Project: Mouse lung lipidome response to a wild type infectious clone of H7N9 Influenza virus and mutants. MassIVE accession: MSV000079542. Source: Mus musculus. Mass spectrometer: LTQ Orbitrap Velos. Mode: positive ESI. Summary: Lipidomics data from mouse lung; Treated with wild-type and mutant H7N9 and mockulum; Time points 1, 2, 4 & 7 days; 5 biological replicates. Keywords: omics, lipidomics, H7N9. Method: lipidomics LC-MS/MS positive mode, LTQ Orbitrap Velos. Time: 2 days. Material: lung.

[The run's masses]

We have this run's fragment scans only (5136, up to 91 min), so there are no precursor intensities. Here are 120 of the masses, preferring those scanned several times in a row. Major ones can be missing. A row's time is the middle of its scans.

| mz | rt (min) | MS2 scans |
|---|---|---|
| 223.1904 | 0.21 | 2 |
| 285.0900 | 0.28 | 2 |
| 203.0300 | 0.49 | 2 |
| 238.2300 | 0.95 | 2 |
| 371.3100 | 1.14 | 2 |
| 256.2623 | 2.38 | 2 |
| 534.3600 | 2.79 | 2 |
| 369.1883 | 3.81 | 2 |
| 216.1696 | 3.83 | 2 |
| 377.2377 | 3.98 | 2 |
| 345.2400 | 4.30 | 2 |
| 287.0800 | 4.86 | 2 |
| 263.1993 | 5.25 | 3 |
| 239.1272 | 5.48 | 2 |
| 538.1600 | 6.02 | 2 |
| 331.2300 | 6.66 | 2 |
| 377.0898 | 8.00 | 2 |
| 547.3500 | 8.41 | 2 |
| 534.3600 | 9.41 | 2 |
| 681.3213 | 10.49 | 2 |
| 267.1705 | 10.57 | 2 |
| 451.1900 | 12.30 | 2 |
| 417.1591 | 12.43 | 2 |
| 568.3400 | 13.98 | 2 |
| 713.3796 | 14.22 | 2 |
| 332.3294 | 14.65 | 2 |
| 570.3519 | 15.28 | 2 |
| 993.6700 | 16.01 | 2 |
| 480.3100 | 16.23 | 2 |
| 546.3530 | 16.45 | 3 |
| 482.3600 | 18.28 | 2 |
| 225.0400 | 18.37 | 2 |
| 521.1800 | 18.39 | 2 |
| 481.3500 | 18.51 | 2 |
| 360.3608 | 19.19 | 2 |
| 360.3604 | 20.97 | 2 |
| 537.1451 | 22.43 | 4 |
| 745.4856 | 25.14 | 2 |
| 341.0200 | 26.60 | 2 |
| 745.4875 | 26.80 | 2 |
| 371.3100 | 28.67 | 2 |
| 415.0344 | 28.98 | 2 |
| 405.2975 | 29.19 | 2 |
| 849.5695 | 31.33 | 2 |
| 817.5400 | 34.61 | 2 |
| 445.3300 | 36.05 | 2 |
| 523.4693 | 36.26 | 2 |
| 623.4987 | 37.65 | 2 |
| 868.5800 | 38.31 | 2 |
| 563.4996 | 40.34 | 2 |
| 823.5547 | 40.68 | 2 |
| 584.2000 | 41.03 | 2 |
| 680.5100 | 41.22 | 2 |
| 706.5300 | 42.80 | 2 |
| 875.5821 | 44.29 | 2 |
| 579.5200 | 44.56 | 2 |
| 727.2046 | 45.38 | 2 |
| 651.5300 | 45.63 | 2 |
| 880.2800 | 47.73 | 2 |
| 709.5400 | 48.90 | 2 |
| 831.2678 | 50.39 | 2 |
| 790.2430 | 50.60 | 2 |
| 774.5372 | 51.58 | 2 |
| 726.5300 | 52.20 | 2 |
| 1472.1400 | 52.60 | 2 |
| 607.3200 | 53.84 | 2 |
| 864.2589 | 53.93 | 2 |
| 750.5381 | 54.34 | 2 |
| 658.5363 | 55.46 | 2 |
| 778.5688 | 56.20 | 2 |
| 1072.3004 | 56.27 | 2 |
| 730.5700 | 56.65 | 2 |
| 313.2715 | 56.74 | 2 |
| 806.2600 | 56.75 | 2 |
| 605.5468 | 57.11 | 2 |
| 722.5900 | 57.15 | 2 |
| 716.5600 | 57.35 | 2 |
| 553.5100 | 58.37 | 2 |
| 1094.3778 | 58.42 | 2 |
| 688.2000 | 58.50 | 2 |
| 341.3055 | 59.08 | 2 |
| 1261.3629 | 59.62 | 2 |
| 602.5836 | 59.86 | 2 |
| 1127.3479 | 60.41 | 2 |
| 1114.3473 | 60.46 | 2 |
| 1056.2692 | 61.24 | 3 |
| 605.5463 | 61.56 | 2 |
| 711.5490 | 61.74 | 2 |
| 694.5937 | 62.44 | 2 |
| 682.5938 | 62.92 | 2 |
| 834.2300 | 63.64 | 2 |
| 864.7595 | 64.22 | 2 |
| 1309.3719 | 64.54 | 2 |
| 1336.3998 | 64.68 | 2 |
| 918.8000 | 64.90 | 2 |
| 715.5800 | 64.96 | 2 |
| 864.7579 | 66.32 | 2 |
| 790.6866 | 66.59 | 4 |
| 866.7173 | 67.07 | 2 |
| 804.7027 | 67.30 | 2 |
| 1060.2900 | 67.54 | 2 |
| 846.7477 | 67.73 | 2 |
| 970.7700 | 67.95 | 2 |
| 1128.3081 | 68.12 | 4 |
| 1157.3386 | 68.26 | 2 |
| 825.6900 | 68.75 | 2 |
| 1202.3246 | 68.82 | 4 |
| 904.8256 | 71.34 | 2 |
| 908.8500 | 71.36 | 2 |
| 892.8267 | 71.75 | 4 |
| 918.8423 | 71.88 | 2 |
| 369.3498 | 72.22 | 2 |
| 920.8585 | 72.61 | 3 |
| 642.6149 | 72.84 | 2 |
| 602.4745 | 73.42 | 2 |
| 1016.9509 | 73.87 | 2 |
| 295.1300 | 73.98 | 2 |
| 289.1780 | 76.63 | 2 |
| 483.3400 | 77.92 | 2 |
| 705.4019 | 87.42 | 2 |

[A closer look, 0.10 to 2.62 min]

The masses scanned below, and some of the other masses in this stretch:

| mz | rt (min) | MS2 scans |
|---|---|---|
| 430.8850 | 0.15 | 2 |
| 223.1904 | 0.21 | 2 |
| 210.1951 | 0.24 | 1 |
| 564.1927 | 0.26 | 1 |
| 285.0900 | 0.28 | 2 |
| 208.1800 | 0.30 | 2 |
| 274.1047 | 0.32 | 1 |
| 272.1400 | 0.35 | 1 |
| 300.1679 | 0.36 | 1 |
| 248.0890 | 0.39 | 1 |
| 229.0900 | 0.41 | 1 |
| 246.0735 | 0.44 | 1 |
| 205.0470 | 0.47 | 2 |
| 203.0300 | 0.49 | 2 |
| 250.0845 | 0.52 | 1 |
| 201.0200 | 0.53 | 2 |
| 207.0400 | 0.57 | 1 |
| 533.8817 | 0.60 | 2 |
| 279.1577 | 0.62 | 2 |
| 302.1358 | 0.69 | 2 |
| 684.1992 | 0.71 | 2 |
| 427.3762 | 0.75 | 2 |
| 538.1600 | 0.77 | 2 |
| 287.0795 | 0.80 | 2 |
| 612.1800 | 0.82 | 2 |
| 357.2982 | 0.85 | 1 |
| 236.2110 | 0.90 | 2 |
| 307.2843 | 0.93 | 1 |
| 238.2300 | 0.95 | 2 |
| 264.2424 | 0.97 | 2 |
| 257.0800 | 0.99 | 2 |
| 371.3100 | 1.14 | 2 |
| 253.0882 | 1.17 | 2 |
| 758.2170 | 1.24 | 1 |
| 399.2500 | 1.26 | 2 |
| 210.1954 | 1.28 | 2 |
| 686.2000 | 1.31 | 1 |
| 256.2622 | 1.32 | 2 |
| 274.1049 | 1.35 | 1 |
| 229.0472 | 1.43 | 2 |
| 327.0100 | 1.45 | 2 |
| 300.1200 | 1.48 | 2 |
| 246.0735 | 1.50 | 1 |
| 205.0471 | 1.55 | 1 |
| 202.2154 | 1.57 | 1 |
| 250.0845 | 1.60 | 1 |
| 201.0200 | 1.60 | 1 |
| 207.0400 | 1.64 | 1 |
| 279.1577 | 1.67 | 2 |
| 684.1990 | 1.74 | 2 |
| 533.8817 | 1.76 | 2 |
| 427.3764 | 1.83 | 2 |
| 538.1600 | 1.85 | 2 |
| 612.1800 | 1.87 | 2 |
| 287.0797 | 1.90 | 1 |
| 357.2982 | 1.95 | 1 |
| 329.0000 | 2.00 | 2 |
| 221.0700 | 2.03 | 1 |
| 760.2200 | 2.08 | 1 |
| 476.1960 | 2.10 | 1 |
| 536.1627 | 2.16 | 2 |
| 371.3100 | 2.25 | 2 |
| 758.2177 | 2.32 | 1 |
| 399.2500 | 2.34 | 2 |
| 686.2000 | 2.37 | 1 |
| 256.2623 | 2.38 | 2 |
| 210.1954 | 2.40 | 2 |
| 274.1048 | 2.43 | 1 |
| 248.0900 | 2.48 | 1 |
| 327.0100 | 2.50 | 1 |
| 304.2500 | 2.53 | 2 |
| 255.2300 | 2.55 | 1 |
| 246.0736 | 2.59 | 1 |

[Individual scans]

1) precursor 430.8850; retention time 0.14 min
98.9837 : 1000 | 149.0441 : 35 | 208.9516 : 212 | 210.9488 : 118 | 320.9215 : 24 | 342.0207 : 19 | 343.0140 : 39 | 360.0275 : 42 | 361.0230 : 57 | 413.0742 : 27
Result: Reads as inorganic or metal-containing ion.

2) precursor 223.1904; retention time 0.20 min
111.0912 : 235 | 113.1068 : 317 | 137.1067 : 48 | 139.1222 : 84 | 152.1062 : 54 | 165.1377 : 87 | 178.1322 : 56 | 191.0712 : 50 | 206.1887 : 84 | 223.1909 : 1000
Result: Mass differences fit C2H7N to 178.1322. Small ions: 165.1377 C10H17N2+, 139.1222 C8H15N2+, 113.1068 C6H13N2+, 111.0912 C6H11N2+. Candidate ion formulas, none certain: C12H23N4+, score 0.86. The first would be C12H22N4 as [M+H]+.

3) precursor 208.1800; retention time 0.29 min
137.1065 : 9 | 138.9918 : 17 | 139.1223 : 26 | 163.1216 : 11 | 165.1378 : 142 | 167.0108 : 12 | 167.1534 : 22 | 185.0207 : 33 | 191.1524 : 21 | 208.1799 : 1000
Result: Best ion formula, uncertain: C12H22N3+.

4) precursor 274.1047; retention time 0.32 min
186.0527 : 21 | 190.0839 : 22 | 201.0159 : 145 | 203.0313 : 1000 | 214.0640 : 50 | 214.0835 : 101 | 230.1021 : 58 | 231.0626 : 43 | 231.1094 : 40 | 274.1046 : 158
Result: Mass differences fit C2H4O2 to 214.0835.

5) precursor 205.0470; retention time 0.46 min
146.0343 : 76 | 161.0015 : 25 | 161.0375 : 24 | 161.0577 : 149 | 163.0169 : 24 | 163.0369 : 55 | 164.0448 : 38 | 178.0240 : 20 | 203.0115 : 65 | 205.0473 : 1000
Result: Mass differences fit C2H2O to 163.0369, CO2 to 161.0577.

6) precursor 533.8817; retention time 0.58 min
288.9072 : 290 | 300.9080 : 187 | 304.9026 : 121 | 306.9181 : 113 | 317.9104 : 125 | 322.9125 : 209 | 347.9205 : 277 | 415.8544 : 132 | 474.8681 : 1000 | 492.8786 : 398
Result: Reads as inorganic or metal-containing ion.

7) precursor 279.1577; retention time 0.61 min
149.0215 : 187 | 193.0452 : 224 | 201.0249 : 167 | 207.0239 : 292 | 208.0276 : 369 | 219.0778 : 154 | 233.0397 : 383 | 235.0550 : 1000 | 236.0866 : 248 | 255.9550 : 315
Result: The ion is C16H23O4+. This scan alone may not settle the call.

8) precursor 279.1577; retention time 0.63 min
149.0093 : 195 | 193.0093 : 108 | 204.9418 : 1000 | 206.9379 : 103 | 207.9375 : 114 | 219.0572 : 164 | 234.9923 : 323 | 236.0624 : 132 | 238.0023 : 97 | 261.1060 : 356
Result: Best ion formula, uncertain: C16H23O4+. This scan alone may not settle the call. Much of the strong signal is not assigned to this ion.

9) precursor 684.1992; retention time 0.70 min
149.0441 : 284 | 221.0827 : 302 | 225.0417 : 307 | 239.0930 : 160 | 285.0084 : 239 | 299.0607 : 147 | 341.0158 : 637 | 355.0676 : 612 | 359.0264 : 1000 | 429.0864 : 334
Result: Reads as siloxane background ion.

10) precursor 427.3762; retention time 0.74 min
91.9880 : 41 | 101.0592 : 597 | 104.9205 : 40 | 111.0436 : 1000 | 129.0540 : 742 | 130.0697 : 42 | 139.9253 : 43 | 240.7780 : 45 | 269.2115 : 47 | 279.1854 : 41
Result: C26H51O4+; most likely C26H50O4 as [M+H]+. No structure assigned. Class: Fatty Acyls.
Ranked candidates for C26H50O4 [M+H]+:
bis(8-methylnonyl) hexanedioate, CC(C)CCCCCCCOC(=O)CCCCC(=O)OCCCCCCCC(C)C, p=0.21
didecyl hexanedioate, CCCCCCCCCCOC(=O)CCCCC(=O)OCCCCCCCCCC, p=0.08
bis(5-methyl-2-propan-2-ylhexyl) hexanedioate, CC(C)CCC(COC(=O)CCCCC(=O)OCC(CCC(C)C)C(C)C)C(C)C, p=0.03
other, p=0.68

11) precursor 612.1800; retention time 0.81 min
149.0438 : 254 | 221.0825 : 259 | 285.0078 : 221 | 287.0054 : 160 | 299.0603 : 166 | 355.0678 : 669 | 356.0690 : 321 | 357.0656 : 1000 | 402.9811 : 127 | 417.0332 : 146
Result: Reads as siloxane background ion. This scan alone may not settle the call.

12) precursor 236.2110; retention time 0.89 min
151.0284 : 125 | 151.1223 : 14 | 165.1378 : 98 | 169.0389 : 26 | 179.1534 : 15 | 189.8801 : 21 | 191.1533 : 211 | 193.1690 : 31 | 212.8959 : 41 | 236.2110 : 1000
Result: Mass differences fit C2H7N to 191.1533. Small ions: 165.1378 C10H17N2+, 151.1223 C9H15N2+.

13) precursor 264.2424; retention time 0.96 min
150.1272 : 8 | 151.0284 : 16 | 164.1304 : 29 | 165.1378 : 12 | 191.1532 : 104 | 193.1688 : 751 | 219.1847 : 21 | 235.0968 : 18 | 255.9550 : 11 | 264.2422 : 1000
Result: Candidate ion formulas, none certain: C16H30N3+, score 0.60. The first would be C16H29N3 as [M+H]+.

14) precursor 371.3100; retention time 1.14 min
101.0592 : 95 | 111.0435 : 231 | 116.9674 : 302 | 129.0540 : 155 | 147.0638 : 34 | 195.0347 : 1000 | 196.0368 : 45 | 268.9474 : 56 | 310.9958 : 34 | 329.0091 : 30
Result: Small ions: 129.0540 C6H9O3+, 111.0435 C6H7O2+, 101.0592 C5H9O2+.

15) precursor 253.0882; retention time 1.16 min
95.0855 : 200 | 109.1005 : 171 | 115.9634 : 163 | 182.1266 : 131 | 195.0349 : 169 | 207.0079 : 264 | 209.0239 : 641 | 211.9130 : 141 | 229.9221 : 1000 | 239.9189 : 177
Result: Small ions: 109.1005 C8H13+, 95.0855 C7H11+.

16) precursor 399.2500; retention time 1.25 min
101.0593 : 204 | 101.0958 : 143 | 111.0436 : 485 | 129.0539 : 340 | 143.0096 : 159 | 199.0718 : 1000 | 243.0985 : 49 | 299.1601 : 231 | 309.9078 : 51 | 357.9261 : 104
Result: [M+H]+ of C18H39O7P; probably Tri(butoxyethyl)phosphate, CCCCOCCOP(=O)(OCCOCCCC)OCCOCCCC or a near isomer. Class: Organic phosphoric acids and derivatives.
Ranked candidates for C18H39O7P [M+H]+:
Tri(butoxyethyl)phosphate, CCCCOCCOP(=O)(OCCOCCCC)OCCOCCCC, p=0.43
other, p=0.57

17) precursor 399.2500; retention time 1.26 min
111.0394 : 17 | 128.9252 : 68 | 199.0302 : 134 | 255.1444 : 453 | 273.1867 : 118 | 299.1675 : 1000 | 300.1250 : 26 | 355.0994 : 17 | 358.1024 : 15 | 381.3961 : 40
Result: The ion is C18H40O7P+. This scan alone may not settle the call. Much of the strong signal is not assigned to this ion.

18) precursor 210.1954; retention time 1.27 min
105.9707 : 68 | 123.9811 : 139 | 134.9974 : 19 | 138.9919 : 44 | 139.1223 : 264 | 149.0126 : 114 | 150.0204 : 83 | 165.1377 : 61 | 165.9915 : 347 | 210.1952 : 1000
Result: Mass differences fit C2H7N to 165.1377. Small ions: 165.1377 C10H17N2+, 139.1223 C8H15N2+.

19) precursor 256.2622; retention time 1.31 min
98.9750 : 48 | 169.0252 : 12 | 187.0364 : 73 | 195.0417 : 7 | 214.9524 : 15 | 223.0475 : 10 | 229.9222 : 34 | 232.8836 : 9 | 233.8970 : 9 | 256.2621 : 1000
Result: Best ion formula, uncertain: C16H34NO+. This scan alone may not settle the call.

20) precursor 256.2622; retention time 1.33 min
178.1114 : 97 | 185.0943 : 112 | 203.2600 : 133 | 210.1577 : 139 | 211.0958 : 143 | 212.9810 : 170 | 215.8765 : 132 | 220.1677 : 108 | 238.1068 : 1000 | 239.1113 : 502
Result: Best ion formula, uncertain: C16H34NO+. This scan alone may not settle the call. Much of the strong signal is not assigned to this ion.

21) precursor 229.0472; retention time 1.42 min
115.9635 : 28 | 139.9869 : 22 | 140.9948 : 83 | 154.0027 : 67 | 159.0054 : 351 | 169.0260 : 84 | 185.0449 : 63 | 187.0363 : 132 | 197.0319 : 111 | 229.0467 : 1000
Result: Reads as nickel adduct ion (NiC8H15N2O2+).

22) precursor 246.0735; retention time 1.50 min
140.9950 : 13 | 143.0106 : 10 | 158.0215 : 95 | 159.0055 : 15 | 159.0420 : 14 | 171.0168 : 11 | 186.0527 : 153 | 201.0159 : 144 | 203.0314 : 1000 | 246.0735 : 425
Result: Mass differences fit C2H7N to 201.0159, C2H4O2 to 186.0527.

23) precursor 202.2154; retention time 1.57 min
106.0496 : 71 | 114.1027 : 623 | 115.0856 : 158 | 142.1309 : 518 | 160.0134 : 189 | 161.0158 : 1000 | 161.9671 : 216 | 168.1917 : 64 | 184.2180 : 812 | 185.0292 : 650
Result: Best ion formula, uncertain: C12H28NO+. Much of the strong signal is not assigned to this ion.

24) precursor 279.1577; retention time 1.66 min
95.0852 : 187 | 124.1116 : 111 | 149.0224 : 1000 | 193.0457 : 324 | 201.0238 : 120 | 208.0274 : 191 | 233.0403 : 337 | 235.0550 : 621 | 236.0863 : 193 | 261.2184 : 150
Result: The ion is C16H23O4+. This scan alone may not settle the call.

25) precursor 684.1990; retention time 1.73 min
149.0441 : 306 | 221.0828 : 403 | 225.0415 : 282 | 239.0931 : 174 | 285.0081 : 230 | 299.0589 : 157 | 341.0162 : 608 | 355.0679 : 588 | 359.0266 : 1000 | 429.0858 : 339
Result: Reads as siloxane background ion.

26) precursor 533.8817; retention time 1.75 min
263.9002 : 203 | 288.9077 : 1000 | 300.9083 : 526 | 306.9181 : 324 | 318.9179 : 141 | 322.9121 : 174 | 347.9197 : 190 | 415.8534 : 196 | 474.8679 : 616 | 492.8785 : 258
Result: Reads as inorganic or metal-containing ion.

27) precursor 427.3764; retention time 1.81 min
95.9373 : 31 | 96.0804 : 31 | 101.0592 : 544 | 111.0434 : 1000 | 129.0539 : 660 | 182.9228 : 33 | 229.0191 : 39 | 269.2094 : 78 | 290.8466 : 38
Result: C26H51O4+; most likely C26H50O4 as [M+H]+. No structure assigned. Class: Fatty Acyls.
Ranked candidates for C26H50O4 [M+H]+:
bis(8-methylnonyl) hexanedioate, CC(C)CCCCCCCOC(=O)CCCCC(=O)OCCCCCCCC(C)C, p=0.21
didecyl hexanedioate, CCCCCCCCCCOC(=O)CCCCC(=O)OCCCCCCCCCC, p=0.08
bis(5-methyl-2-propan-2-ylhexyl) hexanedioate, CC(C)CCC(COC(=O)CCCCC(=O)OCC(CCC(C)C)C(C)C)C(C)C, p=0.03
other, p=0.68

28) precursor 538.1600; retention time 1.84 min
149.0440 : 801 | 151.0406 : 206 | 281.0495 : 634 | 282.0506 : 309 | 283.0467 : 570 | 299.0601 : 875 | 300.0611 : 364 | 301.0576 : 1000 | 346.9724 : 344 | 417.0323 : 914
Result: Small ions: 149.0440 C5H9O5+.

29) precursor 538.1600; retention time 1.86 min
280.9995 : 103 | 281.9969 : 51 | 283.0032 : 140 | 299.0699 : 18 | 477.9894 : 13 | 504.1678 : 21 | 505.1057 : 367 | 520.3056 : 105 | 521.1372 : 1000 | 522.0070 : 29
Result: Candidate ion formulas, none certain: C27H28N3O7S+, score 0.12; C21H29N3NaO12+, score 0.11.

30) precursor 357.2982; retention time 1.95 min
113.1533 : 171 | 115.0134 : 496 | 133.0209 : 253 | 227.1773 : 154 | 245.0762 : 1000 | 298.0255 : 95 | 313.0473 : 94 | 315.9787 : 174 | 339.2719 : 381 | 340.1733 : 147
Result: Best ion formula, uncertain: C21H41O4+. This scan alone may not settle the call. Much of the strong signal is not assigned to this ion.

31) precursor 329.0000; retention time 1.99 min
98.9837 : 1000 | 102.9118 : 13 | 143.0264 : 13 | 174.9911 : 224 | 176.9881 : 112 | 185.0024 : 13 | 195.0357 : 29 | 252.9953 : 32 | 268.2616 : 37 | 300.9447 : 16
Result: C10H14KN2O4S2+; most likely C10H14N2O4S2 as [M+K]+. No structure assigned. Class: Benzene and substituted derivatives.

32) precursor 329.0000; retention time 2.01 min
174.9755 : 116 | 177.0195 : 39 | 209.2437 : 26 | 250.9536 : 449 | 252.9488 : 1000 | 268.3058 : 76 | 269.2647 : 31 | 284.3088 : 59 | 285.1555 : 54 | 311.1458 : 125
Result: Mass differences fit C6H6 to 250.9536. C10H14KN2O4S2+; most likely C10H14N2O4S2 as [M+K]+. No structure assigned. Class: Benzene and substituted derivatives. This scan alone may not settle the call.

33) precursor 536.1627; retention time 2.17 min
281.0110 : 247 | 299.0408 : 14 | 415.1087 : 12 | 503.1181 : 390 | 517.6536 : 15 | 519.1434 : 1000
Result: Reads as siloxane background ion. This scan alone may not settle the call.

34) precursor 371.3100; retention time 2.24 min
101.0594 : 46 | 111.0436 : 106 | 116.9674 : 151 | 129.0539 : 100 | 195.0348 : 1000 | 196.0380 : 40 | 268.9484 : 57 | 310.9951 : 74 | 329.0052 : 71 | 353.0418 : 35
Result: Small ions: 129.0539 C6H9O3+, 111.0436 C6H7O2+.

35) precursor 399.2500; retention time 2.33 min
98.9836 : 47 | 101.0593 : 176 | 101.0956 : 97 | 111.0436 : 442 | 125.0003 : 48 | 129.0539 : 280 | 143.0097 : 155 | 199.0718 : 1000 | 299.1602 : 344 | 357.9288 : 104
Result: [M+H]+ of C18H39O7P; probably Tri(butoxyethyl)phosphate, CCCCOCCOP(=O)(OCCOCCCC)OCCOCCCC or a near isomer. Class: Organic phosphoric acids and derivatives.
Ranked candidates for C18H39O7P [M+H]+:
Tri(butoxyethyl)phosphate, CCCCOCCOP(=O)(OCCOCCCC)OCCOCCCC, p=0.44
other, p=0.56

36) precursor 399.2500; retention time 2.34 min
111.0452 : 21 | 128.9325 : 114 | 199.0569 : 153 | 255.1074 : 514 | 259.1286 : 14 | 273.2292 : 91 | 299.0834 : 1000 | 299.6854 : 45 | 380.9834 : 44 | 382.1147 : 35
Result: The ion is C18H40O7P+. This scan alone may not settle the call. Much of the strong signal is not assigned to this ion.

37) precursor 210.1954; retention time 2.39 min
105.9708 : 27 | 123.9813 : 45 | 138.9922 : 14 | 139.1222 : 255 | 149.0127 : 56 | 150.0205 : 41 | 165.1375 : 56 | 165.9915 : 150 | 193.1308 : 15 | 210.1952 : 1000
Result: Mass differences fit C2H7N to 165.1375. Small ions: 165.1375 C10H17N2+, 139.1222 C8H15N2+.

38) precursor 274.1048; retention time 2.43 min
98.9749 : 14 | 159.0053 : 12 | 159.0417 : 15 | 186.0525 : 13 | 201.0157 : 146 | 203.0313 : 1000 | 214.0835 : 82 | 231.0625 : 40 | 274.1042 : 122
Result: No confident match or formula.

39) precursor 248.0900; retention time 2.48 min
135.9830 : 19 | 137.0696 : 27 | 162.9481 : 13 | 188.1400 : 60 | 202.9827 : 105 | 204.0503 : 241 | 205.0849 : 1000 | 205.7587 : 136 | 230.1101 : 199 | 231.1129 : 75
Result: Mass differences fit HNCO to 205.0849. Best ion formula, uncertain: C13H14NO4+.

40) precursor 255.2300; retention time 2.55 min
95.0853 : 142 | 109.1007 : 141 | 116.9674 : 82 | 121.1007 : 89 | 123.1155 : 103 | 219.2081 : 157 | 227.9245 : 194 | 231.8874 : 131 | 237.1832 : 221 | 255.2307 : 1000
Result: Best ion formula, uncertain: C16H31O2+. This scan alone may not settle the call.

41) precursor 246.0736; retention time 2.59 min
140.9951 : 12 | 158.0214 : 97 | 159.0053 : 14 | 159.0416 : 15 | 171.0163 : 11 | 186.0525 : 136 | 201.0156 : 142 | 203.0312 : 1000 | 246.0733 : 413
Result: Mass differences fit C2H7N to 201.0156, C2H4O2 to 186.0525.

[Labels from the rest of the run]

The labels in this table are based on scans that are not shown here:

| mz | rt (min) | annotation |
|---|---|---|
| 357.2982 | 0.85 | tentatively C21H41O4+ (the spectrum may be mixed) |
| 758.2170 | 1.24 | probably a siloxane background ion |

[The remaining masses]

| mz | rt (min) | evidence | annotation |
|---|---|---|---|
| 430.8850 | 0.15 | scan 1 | probably an inorganic or metal-containing ion |
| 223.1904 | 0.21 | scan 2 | not assigned |
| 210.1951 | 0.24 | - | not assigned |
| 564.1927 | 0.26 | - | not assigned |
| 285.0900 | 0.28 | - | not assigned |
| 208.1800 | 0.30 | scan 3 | tentatively C12H22N3+ |
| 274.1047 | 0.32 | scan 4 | not assigned |
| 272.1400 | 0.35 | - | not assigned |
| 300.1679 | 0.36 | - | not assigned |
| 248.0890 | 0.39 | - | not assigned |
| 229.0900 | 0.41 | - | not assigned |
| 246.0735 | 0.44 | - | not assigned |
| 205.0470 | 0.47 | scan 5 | not assigned |
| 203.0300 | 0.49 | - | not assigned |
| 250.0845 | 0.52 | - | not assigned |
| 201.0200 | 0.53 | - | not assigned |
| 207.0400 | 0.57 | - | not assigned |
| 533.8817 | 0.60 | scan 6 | probably an inorganic or metal-containing ion |
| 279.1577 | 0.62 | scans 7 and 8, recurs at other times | probably C16H23O4+ (perhaps background, or a peak's tail) |
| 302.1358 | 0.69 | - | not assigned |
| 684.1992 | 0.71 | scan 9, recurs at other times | probably a siloxane background ion (perhaps background, or a peak's tail) |
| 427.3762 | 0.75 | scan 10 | probably C26H50O4 [M+H]+ |
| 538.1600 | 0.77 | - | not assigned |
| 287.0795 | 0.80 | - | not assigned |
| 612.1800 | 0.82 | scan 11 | probably a siloxane background ion |
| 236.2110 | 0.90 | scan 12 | not assigned |
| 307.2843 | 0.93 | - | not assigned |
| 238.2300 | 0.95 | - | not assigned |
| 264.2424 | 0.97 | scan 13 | not assigned |
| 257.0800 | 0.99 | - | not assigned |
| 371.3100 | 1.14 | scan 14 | not assigned |
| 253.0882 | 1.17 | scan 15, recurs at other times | not assigned (perhaps background, or a peak's tail) |
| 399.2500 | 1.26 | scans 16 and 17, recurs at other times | likely Tri(butoxyethyl)phosphate or an isomer, C18H39O7P [M+H]+, usually a lab contaminant (perhaps background, or a peak's tail) |
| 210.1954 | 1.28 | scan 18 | not assigned |
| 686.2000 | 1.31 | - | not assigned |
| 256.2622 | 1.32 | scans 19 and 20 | tentatively C16H34NO+ |
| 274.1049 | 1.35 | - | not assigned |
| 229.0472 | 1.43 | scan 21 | probably a nickel adduct ion |
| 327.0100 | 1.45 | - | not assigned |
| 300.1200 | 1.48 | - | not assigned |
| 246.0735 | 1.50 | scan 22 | not assigned |
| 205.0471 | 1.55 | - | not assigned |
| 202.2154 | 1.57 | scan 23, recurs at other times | tentatively C12H28NO+ (the spectrum may be mixed) (perhaps background, or a peak's tail) |
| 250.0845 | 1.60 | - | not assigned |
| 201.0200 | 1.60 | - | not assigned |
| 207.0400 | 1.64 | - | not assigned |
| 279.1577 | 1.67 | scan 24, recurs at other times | probably C16H23O4+ (perhaps background, or a peak's tail) |
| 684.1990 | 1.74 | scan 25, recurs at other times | probably a siloxane background ion (perhaps background, or a peak's tail) |
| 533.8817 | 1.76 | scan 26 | probably an inorganic or metal-containing ion |
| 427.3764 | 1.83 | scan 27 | probably C26H50O4 [M+H]+ |
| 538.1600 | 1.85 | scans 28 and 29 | not assigned |
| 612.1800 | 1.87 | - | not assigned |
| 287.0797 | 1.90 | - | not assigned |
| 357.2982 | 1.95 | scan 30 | tentatively C21H41O4+ (the spectrum may be mixed) |
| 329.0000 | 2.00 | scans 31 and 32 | probably C10H14N2O4S2 [M+K]+ |
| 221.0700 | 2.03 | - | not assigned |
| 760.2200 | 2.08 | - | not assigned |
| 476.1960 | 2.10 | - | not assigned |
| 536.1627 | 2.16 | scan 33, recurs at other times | probably a siloxane background ion (perhaps background, or a peak's tail) |
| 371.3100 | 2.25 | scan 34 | not assigned |
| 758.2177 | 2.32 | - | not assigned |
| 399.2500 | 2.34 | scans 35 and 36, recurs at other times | likely Tri(butoxyethyl)phosphate or an isomer, C18H39O7P [M+H]+, usually a lab contaminant (perhaps background, or a peak's tail) |
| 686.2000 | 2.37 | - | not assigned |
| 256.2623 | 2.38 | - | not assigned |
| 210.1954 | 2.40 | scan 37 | not assigned |
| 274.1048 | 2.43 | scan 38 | not assigned |
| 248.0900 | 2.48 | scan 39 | tentatively C13H14NO4+ |
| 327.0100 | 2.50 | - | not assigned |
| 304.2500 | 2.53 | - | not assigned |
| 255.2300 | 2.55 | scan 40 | tentatively C16H31O2+ |
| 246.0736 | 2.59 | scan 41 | not assigned |